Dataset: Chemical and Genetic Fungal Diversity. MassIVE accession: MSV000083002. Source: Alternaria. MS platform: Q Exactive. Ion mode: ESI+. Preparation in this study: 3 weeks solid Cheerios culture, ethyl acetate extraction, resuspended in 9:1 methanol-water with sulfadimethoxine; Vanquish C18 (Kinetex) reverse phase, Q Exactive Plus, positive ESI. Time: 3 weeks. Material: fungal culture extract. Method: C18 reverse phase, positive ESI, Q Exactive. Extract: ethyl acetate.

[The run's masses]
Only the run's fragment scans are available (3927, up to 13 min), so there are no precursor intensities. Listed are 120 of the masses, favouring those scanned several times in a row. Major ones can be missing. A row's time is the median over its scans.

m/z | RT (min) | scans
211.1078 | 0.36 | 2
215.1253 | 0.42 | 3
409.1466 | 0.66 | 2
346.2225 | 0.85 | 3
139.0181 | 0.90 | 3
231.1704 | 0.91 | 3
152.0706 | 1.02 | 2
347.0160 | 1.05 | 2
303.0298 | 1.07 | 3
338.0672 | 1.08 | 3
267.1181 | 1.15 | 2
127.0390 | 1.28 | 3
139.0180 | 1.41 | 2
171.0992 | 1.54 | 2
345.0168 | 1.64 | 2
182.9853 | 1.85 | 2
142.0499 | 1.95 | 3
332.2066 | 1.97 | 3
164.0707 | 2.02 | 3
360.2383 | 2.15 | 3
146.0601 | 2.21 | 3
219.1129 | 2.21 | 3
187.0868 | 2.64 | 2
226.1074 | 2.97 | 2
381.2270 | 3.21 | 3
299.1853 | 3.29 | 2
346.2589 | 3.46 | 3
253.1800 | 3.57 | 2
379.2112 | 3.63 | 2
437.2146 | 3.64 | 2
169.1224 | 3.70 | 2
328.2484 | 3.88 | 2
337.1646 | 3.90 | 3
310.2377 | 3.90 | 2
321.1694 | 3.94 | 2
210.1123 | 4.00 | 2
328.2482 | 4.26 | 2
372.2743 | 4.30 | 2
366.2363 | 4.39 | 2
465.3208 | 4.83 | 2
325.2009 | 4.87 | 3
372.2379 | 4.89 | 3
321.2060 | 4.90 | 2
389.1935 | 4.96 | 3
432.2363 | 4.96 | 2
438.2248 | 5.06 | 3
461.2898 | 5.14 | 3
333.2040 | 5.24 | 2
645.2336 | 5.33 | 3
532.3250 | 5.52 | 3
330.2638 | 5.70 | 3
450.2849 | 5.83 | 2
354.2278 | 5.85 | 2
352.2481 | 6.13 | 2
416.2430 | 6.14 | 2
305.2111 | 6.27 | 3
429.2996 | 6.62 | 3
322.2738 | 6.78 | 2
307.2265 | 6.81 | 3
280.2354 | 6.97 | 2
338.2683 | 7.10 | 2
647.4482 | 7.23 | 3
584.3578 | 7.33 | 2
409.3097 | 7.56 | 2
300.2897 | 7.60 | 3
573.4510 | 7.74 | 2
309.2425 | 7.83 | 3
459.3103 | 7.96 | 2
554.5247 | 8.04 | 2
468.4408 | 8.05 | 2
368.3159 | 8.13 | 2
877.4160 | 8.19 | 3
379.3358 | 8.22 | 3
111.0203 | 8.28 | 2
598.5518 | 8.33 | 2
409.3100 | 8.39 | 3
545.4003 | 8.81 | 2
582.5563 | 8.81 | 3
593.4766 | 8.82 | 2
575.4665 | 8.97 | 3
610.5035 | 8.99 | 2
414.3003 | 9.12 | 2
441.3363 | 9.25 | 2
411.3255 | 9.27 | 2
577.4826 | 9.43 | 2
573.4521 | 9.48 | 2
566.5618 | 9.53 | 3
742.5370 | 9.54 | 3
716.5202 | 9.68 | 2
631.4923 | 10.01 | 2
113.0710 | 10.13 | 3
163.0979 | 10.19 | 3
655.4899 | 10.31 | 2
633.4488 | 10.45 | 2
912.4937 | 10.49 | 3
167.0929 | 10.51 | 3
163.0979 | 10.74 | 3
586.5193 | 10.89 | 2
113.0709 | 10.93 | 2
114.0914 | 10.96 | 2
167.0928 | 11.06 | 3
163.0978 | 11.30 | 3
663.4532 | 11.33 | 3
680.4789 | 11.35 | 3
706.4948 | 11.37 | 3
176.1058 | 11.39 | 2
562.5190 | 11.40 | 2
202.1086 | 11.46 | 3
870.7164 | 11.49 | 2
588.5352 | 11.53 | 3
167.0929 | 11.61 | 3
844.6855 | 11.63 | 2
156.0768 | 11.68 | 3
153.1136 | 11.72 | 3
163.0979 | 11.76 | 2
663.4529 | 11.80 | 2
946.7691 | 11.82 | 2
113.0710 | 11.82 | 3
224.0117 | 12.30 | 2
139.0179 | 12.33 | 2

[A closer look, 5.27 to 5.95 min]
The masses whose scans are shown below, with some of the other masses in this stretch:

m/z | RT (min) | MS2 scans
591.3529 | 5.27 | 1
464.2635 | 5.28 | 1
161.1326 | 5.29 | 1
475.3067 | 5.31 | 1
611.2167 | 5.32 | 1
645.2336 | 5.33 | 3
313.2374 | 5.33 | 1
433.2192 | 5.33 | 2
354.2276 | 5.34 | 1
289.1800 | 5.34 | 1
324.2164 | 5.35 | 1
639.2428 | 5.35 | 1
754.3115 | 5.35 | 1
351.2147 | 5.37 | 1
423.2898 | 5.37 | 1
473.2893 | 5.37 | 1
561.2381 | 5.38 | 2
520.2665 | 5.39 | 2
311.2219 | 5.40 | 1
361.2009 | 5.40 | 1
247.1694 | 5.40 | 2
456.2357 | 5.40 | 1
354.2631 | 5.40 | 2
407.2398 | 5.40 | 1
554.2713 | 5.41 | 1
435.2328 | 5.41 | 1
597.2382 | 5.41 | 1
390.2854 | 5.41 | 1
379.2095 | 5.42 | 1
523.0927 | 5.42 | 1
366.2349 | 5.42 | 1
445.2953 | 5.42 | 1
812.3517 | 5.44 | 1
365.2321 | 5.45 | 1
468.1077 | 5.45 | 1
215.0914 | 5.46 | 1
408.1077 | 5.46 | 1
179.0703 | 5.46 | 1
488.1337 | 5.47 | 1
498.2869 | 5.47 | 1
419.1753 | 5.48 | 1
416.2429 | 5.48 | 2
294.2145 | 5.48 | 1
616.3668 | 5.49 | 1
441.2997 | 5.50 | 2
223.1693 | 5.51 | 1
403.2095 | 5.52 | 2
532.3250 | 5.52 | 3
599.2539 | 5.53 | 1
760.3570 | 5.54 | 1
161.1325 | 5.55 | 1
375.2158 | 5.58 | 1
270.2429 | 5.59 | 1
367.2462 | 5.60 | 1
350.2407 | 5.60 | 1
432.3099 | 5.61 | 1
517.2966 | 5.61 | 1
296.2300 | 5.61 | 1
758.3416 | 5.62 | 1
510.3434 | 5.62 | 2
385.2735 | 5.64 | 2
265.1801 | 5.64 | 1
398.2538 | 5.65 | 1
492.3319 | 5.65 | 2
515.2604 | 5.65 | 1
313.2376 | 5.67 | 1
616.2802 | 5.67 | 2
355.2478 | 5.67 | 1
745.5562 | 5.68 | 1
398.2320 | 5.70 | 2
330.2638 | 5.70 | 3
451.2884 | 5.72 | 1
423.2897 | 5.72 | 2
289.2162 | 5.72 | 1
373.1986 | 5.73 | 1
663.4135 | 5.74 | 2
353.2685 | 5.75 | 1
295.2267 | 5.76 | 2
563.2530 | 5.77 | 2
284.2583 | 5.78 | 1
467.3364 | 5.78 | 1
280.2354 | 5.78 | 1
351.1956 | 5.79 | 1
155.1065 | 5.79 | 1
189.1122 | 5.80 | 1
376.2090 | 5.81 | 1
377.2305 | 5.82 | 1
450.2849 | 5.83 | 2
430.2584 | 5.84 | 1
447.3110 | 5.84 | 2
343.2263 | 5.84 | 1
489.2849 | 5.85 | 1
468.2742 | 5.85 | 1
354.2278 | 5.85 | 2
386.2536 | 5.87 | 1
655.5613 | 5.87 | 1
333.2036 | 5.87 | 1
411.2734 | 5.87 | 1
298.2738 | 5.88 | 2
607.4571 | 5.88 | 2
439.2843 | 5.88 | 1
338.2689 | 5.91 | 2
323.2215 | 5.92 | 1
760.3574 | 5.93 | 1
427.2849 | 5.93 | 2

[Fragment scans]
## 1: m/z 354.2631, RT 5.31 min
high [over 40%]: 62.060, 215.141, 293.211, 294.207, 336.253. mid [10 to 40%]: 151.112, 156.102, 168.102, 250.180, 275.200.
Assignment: The ion is C20H36NO4+.
Peaks:
- 336.253 C20H34NO3+ (loss of H2O)
- 294.207 C17H28NO3+ (loss of C3H8O)
- 293.211 C18H29O3+ (loss of C2H7NO)
- 275.200 C18H27O2+
- 250.180 C15H24NO2+ (loss of C5H12O2)
- 168.102 C9H14NO2+ (loss of C11H22O2)
- 156.102 C8H14NO2+ (loss of C12H22O2)
- 151.112 C10H15O+
- 62.060 C2H8NO+

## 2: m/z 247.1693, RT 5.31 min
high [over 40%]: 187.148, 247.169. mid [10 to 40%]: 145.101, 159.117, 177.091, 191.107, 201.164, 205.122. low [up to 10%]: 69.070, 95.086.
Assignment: The ion is C16H23O2+.
Peaks:
- 247.169 C16H23O2+ precursor
- 205.122 C13H17O2+ (loss of C3H6)
- 201.164 C15H21+ (loss of CH2O2)
- 191.107 C12H15O2+ (loss of C4H8)
- 187.148 C14H19+ (loss of C2H4O2)
- 177.091 C11H13O2+ (loss of C5H10)
- 159.117 C12H15+ (loss of C4H8O2)
- 145.101 C11H13+ (loss of C5H10O2)
- 95.086 C7H11+ (loss of C9H12O2)
- 69.070 C5H9+ (loss of C11H14O2)

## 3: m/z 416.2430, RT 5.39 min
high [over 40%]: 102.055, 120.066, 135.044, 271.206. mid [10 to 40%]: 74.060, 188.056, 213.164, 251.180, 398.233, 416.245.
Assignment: The ion is C24H34NO5+.
Peaks:
- 416.245 C24H34NO5+ precursor
- 398.233 C24H32NO4+ (loss of H2O)
- 271.206 C19H27O+ (loss of C5H7NO4)
- 251.180 C19H23+ (loss of C5H11NO5)
- 213.164 C16H21+
- 188.056 C7H10NO5+
- 135.044 C8H7O2+
- 120.066 C4H10NO3+
- 102.055 C4H8NO2+
- 74.060 C3H8NO+

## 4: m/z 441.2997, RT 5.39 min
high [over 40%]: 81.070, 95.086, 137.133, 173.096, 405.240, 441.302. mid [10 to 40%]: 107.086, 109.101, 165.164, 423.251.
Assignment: Best ion formula, uncertain: C28H41O4+.
Peaks:
- 441.302 C28H41O4+ precursor
- 173.096 C12H13O+
- 165.164 C12H21+
- 137.133 C10H17+
- 109.101 C8H13+
- 107.086 C8H11+
- 95.086 C7H11+
- 81.070 C6H9+

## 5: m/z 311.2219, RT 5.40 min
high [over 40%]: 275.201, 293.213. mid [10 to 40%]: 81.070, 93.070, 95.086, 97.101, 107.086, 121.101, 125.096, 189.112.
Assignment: The ion is C18H31O4+. Likely class: Fatty Acyls.
Peaks:
- 275.201 C18H27O2+ (loss of 2 H2O)
- 189.112 C9H17O4+ (loss of C9H14)
- 125.096 C8H13O+ (loss of C10H18O3)
- 107.086 C8H11+
- 97.101 C7H13+
- 95.086 C7H11+
- 93.070 C7H9+
- 81.070 C6H9+

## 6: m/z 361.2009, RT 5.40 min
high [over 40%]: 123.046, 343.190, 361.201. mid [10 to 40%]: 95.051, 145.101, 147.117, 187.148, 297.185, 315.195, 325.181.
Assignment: Ion C21H29O5+, likely [M+H]+ of C21H28O5; structure open. Likely class: Prenol lipids.
Peaks:
- 361.201 C21H29O5+ precursor
- 343.190 C21H27O4+ (loss of H2O)
- 325.181 C21H25O3+ (loss of 2 H2O)
- 315.195 C20H27O3+ (loss of CH2O2)
- 297.185 C20H25O2+ (loss of CH2O2 + H2O)
- 187.148 C14H19+ (loss of C7H10O5)
- 145.101 C11H13+

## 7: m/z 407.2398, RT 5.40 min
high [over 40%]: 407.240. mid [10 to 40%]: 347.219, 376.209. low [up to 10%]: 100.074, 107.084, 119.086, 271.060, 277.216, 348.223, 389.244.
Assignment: Best ion formula, uncertain: C21H36NaO6+. This scan alone may not settle the call.

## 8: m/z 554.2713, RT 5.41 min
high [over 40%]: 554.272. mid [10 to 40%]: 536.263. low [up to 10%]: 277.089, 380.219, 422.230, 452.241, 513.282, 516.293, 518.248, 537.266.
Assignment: Ion C29H41NNaO8+, likely [M+Na]+ of C29H41NO8; structure open.
Peaks:
- 554.272 C29H41NNaO8+ precursor
- 536.263 C29H39NNaO7+ (loss of H2O)
- 452.241 C25H35NNaO5+ (loss of C4H6O3)
- 422.230 C24H33NNaO4+ (loss of C5H8O4)
- 380.219 C22H31NNaO3+ (loss of C7H10O5)
- 277.089 C9H18NaO8+

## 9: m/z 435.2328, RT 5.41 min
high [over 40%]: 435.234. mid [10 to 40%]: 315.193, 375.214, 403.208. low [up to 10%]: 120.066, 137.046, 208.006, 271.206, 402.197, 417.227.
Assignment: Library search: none. Formula: undetermined. By mass alone: 137.046 C5H5N4O+, 120.066 C4H10NO3+.

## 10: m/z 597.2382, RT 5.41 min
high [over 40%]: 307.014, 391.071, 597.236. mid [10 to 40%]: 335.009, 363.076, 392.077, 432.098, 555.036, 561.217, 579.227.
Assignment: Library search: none. Tentative formulas, best first: C30H37N4O7S+, score 0.14. Precursor loses H2O to 579.227, 2 H2O to 561.217.

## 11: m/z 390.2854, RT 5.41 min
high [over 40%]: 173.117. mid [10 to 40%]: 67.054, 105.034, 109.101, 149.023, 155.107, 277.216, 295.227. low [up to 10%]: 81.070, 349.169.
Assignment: Ion C20H40NO6+, likely [M+NH4]+ of C20H36O6; structure open.
Peaks:
- 295.227 C18H31O3+
- 277.216 C18H29O2+
- 173.117 C9H17O3+
- 155.107 C9H15O2+
- 149.023 C8H5O3+
- 109.101 C8H13+
- 105.034 C7H5O+
- 81.070 C6H9+
- 67.054 C5H7+

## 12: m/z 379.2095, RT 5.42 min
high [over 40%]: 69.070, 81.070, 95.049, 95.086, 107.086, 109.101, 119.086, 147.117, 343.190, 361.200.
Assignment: Best ion formula, uncertain: C19H32NaO6+. This ion alone may not settle the call.
Peaks:
- 119.086 C9H11+
- 109.101 C8H13+
- 107.086 C8H11+
- 95.086 C7H11+
- 95.049 C6H7O+
- 81.070 C6H9+
- 69.070 C5H9+

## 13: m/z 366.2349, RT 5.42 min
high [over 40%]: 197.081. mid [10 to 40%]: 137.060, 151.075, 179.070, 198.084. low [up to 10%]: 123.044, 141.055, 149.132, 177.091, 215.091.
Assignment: Best ion formula, uncertain: C21H33O5+. What was isolated is the M+1 isotope of that ion.

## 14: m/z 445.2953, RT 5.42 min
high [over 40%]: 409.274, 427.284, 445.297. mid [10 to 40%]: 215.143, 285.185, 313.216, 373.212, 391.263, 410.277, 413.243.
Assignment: The ion is C27H41O5+.
Peaks:
- 445.297 C27H41O5+ precursor
- 427.284 C27H39O4+ (loss of H2O)
- 409.274 C27H37O3+ (loss of 2 H2O)
- 391.263 C27H35O2+ (loss of 3 H2O)
- 313.216 C21H29O2+ (loss of C6H12O3)
- 285.185 C19H25O2+ (loss of C8H16O3)
- 215.143 C15H19O+

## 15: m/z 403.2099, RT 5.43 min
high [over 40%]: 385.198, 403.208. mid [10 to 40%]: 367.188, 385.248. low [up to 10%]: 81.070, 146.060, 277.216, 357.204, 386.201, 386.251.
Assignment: Ion C21H32NaO6+, likely [M+Na]+ of C21H32O6; structure open.
Peaks:
- 403.208 C21H32NaO6+ precursor
- 385.198 C21H30NaO5+ (loss of H2O)
- 357.204 C20H30NaO4+ (loss of CH2O2)
- 277.216 C18H29O2+ (loss of C3H3NaO4)
- 81.070 C6H9+

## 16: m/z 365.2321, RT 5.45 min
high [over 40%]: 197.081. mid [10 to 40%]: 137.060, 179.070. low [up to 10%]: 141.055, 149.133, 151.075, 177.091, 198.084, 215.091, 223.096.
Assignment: Ion C21H33O5+, likely [M+H]+ of C21H32O5; structure open.
Peaks:
- 223.096 C12H15O4+ (loss of C9H18O)
- 215.091 C10H15O5+ (loss of C11H18)
- 197.081 C10H13O4+ (loss of C11H20O)
- 179.070 C10H11O3+ (loss of C11H22O2)
- 177.091 C11H13O2+ (loss of C10H20O3)
- 151.075 C9H11O2+
- 149.133 C11H17+
- 141.055 C7H9O3+
- 137.060 C8H9O2+
Possible structures for C21H32O5 [M+H]+ (probability):
- 22% CC(C)=CCCC(C)=CC1CC(C)(O)C(CC2=C(O)CCC(O)C2=O)O1
- 78% something else

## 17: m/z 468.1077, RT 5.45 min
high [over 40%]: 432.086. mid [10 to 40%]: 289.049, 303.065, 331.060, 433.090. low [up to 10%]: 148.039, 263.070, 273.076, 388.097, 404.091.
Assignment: Ion C27H18NO7+, likely [M+H]+ of C27H17NO7; structure open.
Peaks:
- 432.086 C27H14NO5+ (loss of 2 H2O)
- 404.091 C26H14NO4+ (loss of CH2O2 + H2O)
- 388.097 C26H14NO3+ (loss of CH4O4)
- 331.060 C20H11O5+ (loss of C7H7NO2)
- 303.065 C19H11O4+ (loss of C8H7NO3)
- 263.070 C17H11O3+
- 148.039 C8H6NO2+

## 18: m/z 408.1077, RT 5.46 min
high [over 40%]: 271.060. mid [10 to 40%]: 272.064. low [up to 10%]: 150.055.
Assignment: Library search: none. Tentative formulas, best first: C22H18NO7+, score 0.67; C20H20F2NO4S+, score 0.29. Assuming C22H18NO7+: assigned ions: 271.060 C15H11O5+, 150.055 C8H8NO2+.

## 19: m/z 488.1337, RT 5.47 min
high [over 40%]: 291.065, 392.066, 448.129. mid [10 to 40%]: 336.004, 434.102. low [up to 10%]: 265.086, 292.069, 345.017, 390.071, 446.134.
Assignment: Ion C27H22NO8+, likely [M+H]+ of C27H21NO8; structure open.

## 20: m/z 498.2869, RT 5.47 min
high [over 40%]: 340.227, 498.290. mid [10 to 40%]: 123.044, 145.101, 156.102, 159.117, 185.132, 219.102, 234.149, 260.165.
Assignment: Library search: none. Tentative formulas, best first: C24H45NNaO6S+, score 0.22. By mass alone: 159.117 C12H15+, 156.102 C8H14NO2+, 145.101 C11H13+, 123.044 C7H7O2+.

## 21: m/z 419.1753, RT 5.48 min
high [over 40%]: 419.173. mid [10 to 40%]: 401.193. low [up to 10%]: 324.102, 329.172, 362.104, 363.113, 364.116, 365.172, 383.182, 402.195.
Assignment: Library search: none. Formula: undetermined. Precursor loses C4H8 to 363.113.

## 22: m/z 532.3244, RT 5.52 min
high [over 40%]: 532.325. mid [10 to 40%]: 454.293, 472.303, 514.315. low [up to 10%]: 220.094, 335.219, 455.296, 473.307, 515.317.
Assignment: Ion C28H47NNaO7+, likely [M+Na]+ of C28H47NO7; structure open.
Peaks:
- 532.325 C28H47NNaO7+ precursor
- 514.315 C28H45NNaO6+ (loss of H2O)
- 472.303 C26H43NNaO5+ (loss of C2H4O2)
- 454.293 C26H41NNaO4+ (loss of C2H6O3)
- 335.219 C18H32NaO4+ (loss of C10H15NO3)
- 220.094 C10H15NNaO3+

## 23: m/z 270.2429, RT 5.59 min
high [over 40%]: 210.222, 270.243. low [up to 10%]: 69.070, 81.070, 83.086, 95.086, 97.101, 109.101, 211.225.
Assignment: Ion C16H32NO2+, likely [M+H]+ of C16H31NO2; structure open.
Peaks:
- 270.243 C16H32NO2+ precursor
- 210.222 C14H28N+ (loss of C2H4O2)
- 109.101 C8H13+ (loss of C8H19NO2)
- 97.101 C7H13+ (loss of C9H19NO2)
- 95.086 C7H11+ (loss of C9H21NO2)
- 83.086 C6H11+ (loss of C10H21NO2)
- 81.070 C6H9+ (loss of C10H23NO2)
- 69.070 C5H9+

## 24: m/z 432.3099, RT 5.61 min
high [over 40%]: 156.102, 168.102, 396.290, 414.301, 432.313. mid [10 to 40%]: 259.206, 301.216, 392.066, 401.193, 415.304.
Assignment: Best ion formula, uncertain: C26H42NO4+.
Peaks:
- 432.313 C26H42NO4+ precursor
- 414.301 C26H40NO3+ (loss of H2O)
- 396.290 C26H38NO2+ (loss of 2 H2O)
- 301.216 C20H29O2+ (loss of C6H13NO2)
- 259.206 C18H27O+ (loss of C8H15NO3)
- 168.102 C9H14NO2+
- 156.102 C8H14NO2+

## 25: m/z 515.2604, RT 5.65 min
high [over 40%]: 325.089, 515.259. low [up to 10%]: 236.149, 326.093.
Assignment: Ion C27H40NaO8+, likely [M+Na]+ of C27H40O8; structure open. Likely class: Prenol lipids.
Peaks:
- 515.259 C27H40NaO8+ precursor
- 325.089 C13H18NaO8+ (loss of C14H22)

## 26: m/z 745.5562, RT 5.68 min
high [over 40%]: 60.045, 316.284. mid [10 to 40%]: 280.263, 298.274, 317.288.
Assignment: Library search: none. Tentative formulas, best first: C44H77N2O5S+, score 0.08. By mass alone: 60.045 C2H6NO+.

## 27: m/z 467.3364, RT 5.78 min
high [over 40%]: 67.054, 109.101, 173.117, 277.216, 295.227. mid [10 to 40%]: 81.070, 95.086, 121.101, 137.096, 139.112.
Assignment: Best ion formula, uncertain: C27H47O6+.
Peaks:
- 295.227 C18H31O3+ (loss of C9H16O3)
- 277.216 C18H29O2+ (loss of C9H18O4)
- 173.117 C9H17O3+
- 139.112 C9H15O+
- 137.096 C9H13O+
- 109.101 C8H13+
- 95.086 C7H11+
- 81.070 C6H9+
- 67.054 C5H7+

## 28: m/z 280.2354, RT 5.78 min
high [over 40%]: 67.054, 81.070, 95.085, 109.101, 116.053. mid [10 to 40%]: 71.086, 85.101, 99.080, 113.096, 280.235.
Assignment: The ion is C18H31O2+. Likely class: Fatty Acyls. What was isolated is the M+1 isotope of that ion.

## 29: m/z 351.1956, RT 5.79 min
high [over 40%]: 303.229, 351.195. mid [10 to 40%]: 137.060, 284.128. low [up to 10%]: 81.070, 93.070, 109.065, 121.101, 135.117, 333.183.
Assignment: Best ion formula, uncertain: C23H27O3+. This scan alone may not settle the call.

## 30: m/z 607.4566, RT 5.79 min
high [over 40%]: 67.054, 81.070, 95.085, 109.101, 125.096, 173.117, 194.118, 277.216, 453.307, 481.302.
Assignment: Best ion formula, uncertain: C36H63O7+. This ion alone may not settle the call.
Peaks:
- 277.216 C18H29O2+
- 173.117 C9H17O3+
- 125.096 C8H13O+
- 109.101 C8H13+
- 95.085 C7H11+
- 81.070 C6H9+
- 67.054 C5H7+

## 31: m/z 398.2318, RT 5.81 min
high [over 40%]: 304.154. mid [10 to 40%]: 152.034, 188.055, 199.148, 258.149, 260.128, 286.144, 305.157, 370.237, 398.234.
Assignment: Best ion formula, uncertain: C24H32NO4+.
Peaks:
- 398.234 C24H32NO4+ precursor
- 370.237 C23H32NO3+ (loss of CO)
- 304.154 C17H22NO4+ (loss of C7H10)
- 286.144 C17H20NO3+ (loss of C7H12O)
- 260.128 C15H18NO3+ (loss of C9H14O)
- 258.149 C16H20NO2+ (loss of C8H12O2)
- 199.148 C15H19+ (loss of C9H13NO4)
- 152.034 C7H6NO3+
Possible structures for C24H31NO4 [M+H]+ (probability):
- 14% Altercrasin E, CC=CC1C=C2C=CC3CC(C)CCC3C2(C)C(=O)C12C(=O)NC(C(C)O)C2=O
- 7% CC=CC=CC1C=CC2CC(C)C=CC2C1(C)C(O)=C1C(=O)NC(C(C)O)C1=O (in silico)
- 79% something else

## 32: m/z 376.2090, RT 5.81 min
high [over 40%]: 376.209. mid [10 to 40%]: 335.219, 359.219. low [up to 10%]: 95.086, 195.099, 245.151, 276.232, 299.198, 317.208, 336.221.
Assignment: Best ion formula, uncertain: C19H31NNaO5+. This ion alone may not settle the call.

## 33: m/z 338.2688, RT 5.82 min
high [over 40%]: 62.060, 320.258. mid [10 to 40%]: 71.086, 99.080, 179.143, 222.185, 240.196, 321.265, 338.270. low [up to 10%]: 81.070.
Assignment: Likely the lipid NAE 18:3;O (C20H35NO3, [M+H]+).
Peaks:
- 338.270 C20H36NO3+ precursor
- 321.265 C20H35NO2+•
- 320.258 C20H34NO2+ (loss of H2O)
- 240.196 C14H26NO2+ (loss of C6H10O)
- 222.185 C14H24NO+ (loss of C6H12O2)
- 179.143 C12H19O+ (loss of C8H17NO2)
- 99.080 C6H11O+
- 81.070 C6H9+
- 71.086 C5H11+
- 62.060 C2H8NO+

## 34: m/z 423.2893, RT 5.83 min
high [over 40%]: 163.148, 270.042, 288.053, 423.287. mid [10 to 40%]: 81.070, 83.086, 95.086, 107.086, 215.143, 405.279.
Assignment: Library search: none. Formula: undetermined. Precursor loses H2O to 405.279. By mass alone: 163.148 C12H19+, 107.086 C8H11+, 95.086 C7H11+, 83.086 C6H11+, 81.070 C6H9+.

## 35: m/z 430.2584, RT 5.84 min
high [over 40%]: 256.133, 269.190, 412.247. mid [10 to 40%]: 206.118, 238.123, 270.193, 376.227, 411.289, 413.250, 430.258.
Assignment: Best ion formula, uncertain: C25H36NO5+.
Peaks:
- 430.258 C25H36NO5+ precursor
- 376.227 C25H30NO2+ (loss of 3 H2O)
- 269.190 C19H25O+ (loss of C6H11NO4)
- 256.133 C16H18NO2+ (loss of C9H18O3)
- 238.123 C16H16NO+ (loss of C9H20O4)
- 206.118 C12H16NO2+
Possible structures for C25H35NO5 [M+H]+ (probability):
- 5% Pyrenosetin F, CC1=CC2CC(C)CCC2C2(C)C(=O)C3(C(=O)C(CO)N(C)C3=O)C(C=CC(C)O)C12
- 4% Cytochalasin Z12, CC1=C(C)C2C(Cc3ccccc3)NC(=O)C2(O)C(C=CCC(C)C(O)C(C)O)C1O
- 4% Phomacin E, CC1=CC2C=C(C)C(C)C3C(CC(C)C)NC(=O)C23C(=O)CC(=O)C(=O)CC(CO)C1
- 87% something else

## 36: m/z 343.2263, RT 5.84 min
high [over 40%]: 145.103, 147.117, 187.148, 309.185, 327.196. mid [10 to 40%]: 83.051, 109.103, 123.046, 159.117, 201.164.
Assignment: The ion is C22H31O3+. This scan alone may not settle the call.
Peaks:
- 327.196 C21H27O3+ (loss of CH4)
- 309.185 C21H25O2+
- 201.164 C15H21+ (loss of C7H10O3)
- 187.148 C14H19+ (loss of C8H12O3)
- 159.117 C12H15+ (loss of C10H16O3)

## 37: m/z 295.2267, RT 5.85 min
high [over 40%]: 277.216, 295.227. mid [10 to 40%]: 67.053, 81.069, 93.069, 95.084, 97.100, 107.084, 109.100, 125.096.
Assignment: The ion is C18H31O3+. This scan alone may not settle the call.

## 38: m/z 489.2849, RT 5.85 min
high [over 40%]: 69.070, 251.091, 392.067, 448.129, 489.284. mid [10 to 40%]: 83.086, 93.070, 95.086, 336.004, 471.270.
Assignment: Best ion formula, uncertain: C28H41O7+.
Peaks:
- 489.284 C28H41O7+ precursor
- 251.091 C13H15O5+
- 95.086 C7H11+
- 93.070 C7H9+
- 83.086 C6H11+
- 69.070 C5H9+

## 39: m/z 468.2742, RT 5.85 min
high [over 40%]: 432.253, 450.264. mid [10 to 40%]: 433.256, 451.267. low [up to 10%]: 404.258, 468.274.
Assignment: Best ion formula, uncertain: C26H39NNaO5+.

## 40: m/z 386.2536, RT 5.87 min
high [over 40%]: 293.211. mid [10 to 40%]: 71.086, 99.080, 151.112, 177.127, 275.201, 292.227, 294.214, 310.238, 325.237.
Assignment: Ion C20H36NO6+, likely [M+H]+ of C20H35NO6; structure open.
Peaks:
- 325.237 C19H33O4+ (loss of CH3NO2)
- 310.238 C18H32NO3+ (loss of C2H4O3)
- 293.211 C18H29O3+ (loss of C2H7NO3)
- 292.227 C18H30NO2+ (loss of C2H6O4)
- 275.201 C18H27O2+
- 177.127 C12H17O+
- 151.112 C10H15O+
- 99.080 C6H11O+
- 71.086 C5H11+

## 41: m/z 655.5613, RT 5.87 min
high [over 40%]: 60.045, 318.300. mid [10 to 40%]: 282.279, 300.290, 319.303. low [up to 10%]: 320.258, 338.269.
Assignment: Best ion formula, uncertain: C38H75N2O6+.
Peaks:
- 338.269 C20H36NO3+
- 320.258 C20H34NO2+
- 318.300 C18H40NO3+
- 300.290 C18H38NO2+
- 282.279 C18H36NO+
- 60.045 C2H6NO+

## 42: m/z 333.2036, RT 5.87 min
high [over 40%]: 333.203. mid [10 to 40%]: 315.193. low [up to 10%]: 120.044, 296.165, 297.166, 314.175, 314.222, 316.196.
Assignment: Ion C18H30NaO4+, likely [M+Na]+ of C18H30O4; structure open. This scan alone may not settle the call.
Peaks:
- 333.203 C18H30NaO4+ precursor
- 315.193 C18H28NaO3+ (loss of H2O)

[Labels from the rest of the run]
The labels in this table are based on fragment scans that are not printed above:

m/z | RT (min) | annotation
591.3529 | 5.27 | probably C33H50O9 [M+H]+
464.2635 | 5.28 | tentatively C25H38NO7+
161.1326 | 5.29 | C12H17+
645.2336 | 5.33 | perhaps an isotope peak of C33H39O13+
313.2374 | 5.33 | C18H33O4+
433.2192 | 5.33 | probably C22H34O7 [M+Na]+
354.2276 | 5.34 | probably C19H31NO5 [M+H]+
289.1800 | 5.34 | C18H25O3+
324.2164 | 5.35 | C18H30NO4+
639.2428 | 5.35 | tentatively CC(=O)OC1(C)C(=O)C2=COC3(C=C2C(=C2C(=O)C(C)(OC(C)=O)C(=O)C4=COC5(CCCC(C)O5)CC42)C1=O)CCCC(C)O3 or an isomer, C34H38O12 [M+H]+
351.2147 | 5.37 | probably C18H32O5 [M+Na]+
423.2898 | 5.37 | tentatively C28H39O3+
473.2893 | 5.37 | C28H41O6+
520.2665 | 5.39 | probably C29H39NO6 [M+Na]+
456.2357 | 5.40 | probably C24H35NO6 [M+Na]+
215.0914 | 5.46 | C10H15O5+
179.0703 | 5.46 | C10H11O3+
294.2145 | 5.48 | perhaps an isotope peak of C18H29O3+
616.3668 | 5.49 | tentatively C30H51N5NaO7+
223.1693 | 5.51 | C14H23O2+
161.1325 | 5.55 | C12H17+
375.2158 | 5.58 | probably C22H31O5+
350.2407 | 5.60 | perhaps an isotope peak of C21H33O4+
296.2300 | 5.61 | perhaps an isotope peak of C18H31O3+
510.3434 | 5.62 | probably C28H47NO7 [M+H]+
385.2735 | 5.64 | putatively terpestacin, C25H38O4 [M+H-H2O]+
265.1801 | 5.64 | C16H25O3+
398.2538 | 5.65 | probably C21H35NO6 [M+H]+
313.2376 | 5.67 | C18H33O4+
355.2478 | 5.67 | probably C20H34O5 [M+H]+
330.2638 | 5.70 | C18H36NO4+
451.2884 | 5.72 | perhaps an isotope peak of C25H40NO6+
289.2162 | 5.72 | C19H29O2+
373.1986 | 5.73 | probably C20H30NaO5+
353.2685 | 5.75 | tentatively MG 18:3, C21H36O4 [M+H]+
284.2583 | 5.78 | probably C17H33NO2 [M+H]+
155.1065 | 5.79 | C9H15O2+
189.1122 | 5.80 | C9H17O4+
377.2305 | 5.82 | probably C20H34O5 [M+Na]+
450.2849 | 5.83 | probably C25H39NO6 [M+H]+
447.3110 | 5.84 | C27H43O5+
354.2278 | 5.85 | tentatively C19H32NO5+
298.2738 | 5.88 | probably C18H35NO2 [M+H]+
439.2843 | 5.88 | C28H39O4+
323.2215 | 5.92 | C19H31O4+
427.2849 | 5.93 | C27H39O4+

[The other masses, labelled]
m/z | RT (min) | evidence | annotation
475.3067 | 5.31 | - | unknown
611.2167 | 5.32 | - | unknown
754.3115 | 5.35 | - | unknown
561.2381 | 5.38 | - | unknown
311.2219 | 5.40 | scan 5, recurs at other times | C18H31O4+ (perhaps background, or a peak's tail)
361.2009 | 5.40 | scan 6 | probably C21H28O5 [M+H]+
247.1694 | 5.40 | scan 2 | C16H23O2+
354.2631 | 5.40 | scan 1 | C20H36NO4+
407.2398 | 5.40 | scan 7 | tentatively C21H36NaO6+
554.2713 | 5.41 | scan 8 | probably C29H41NO8 [M+Na]+
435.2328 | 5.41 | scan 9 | unknown
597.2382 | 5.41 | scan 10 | unknown
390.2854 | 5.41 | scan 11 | probably C20H36O6 [M+NH4]+
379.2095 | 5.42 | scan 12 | tentatively C19H32NaO6+
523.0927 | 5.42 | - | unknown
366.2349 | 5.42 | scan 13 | perhaps an isotope peak of C21H33O5+
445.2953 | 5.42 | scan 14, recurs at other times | C27H41O5+ (perhaps background, or a peak's tail)
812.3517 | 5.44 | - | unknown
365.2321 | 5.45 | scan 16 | probably C21H32O5 [M+H]+
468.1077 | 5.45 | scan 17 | probably C27H17NO7 [M+H]+
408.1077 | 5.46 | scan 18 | unknown
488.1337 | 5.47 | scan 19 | probably C27H21NO8 [M+H]+
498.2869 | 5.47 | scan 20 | unknown
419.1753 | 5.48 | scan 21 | unknown
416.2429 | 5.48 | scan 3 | C24H34NO5+
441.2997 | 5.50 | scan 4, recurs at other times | tentatively C28H41O4+ (perhaps background, or a peak's tail)
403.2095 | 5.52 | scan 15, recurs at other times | probably C21H32O6 [M+Na]+ (perhaps background, or a peak's tail)
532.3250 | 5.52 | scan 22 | probably C28H47NO7 [M+Na]+
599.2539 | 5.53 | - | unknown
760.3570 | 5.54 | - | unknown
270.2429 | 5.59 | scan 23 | probably C16H31NO2 [M+H]+
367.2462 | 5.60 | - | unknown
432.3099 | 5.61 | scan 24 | tentatively C26H42NO4+
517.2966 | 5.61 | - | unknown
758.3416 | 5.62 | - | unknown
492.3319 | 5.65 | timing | probably [M+H-H2O]+ of the molecule that gives 510.3434 (C28H47NO7)
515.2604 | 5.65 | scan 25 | probably C27H40O8 [M+Na]+
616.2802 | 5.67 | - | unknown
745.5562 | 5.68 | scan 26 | unknown
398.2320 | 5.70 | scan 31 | tentatively C24H32NO4+
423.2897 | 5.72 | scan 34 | unknown
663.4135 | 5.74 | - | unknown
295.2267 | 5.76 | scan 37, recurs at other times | probably C18H31O3+ (perhaps background, or a peak's tail)
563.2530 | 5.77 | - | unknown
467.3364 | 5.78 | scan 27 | tentatively C27H47O6+
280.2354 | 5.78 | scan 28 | perhaps an isotope peak of C18H31O2+
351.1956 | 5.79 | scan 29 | tentatively C23H27O3+
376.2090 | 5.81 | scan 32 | tentatively C19H31NNaO5+
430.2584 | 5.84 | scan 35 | tentatively C25H36NO5+
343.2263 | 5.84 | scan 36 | probably C22H31O3+
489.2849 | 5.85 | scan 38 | tentatively C28H41O7+
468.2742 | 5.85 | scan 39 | tentatively C26H39NNaO5+
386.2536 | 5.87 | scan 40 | probably C20H35NO6 [M+H]+
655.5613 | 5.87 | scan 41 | tentatively C38H75N2O6+
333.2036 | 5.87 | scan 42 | probably C18H30O4 [M+Na]+
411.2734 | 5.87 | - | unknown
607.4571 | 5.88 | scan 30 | tentatively C36H63O7+
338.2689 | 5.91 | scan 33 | likely NAE 18:3;O, C20H35NO3 [M+H]+
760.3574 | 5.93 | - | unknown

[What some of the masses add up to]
- At 5.62 min, 2 masses probably come from one molecule, C28H47NO7: 510.3434 [M+H]+ and 492.3319 [M+H-H2O]+.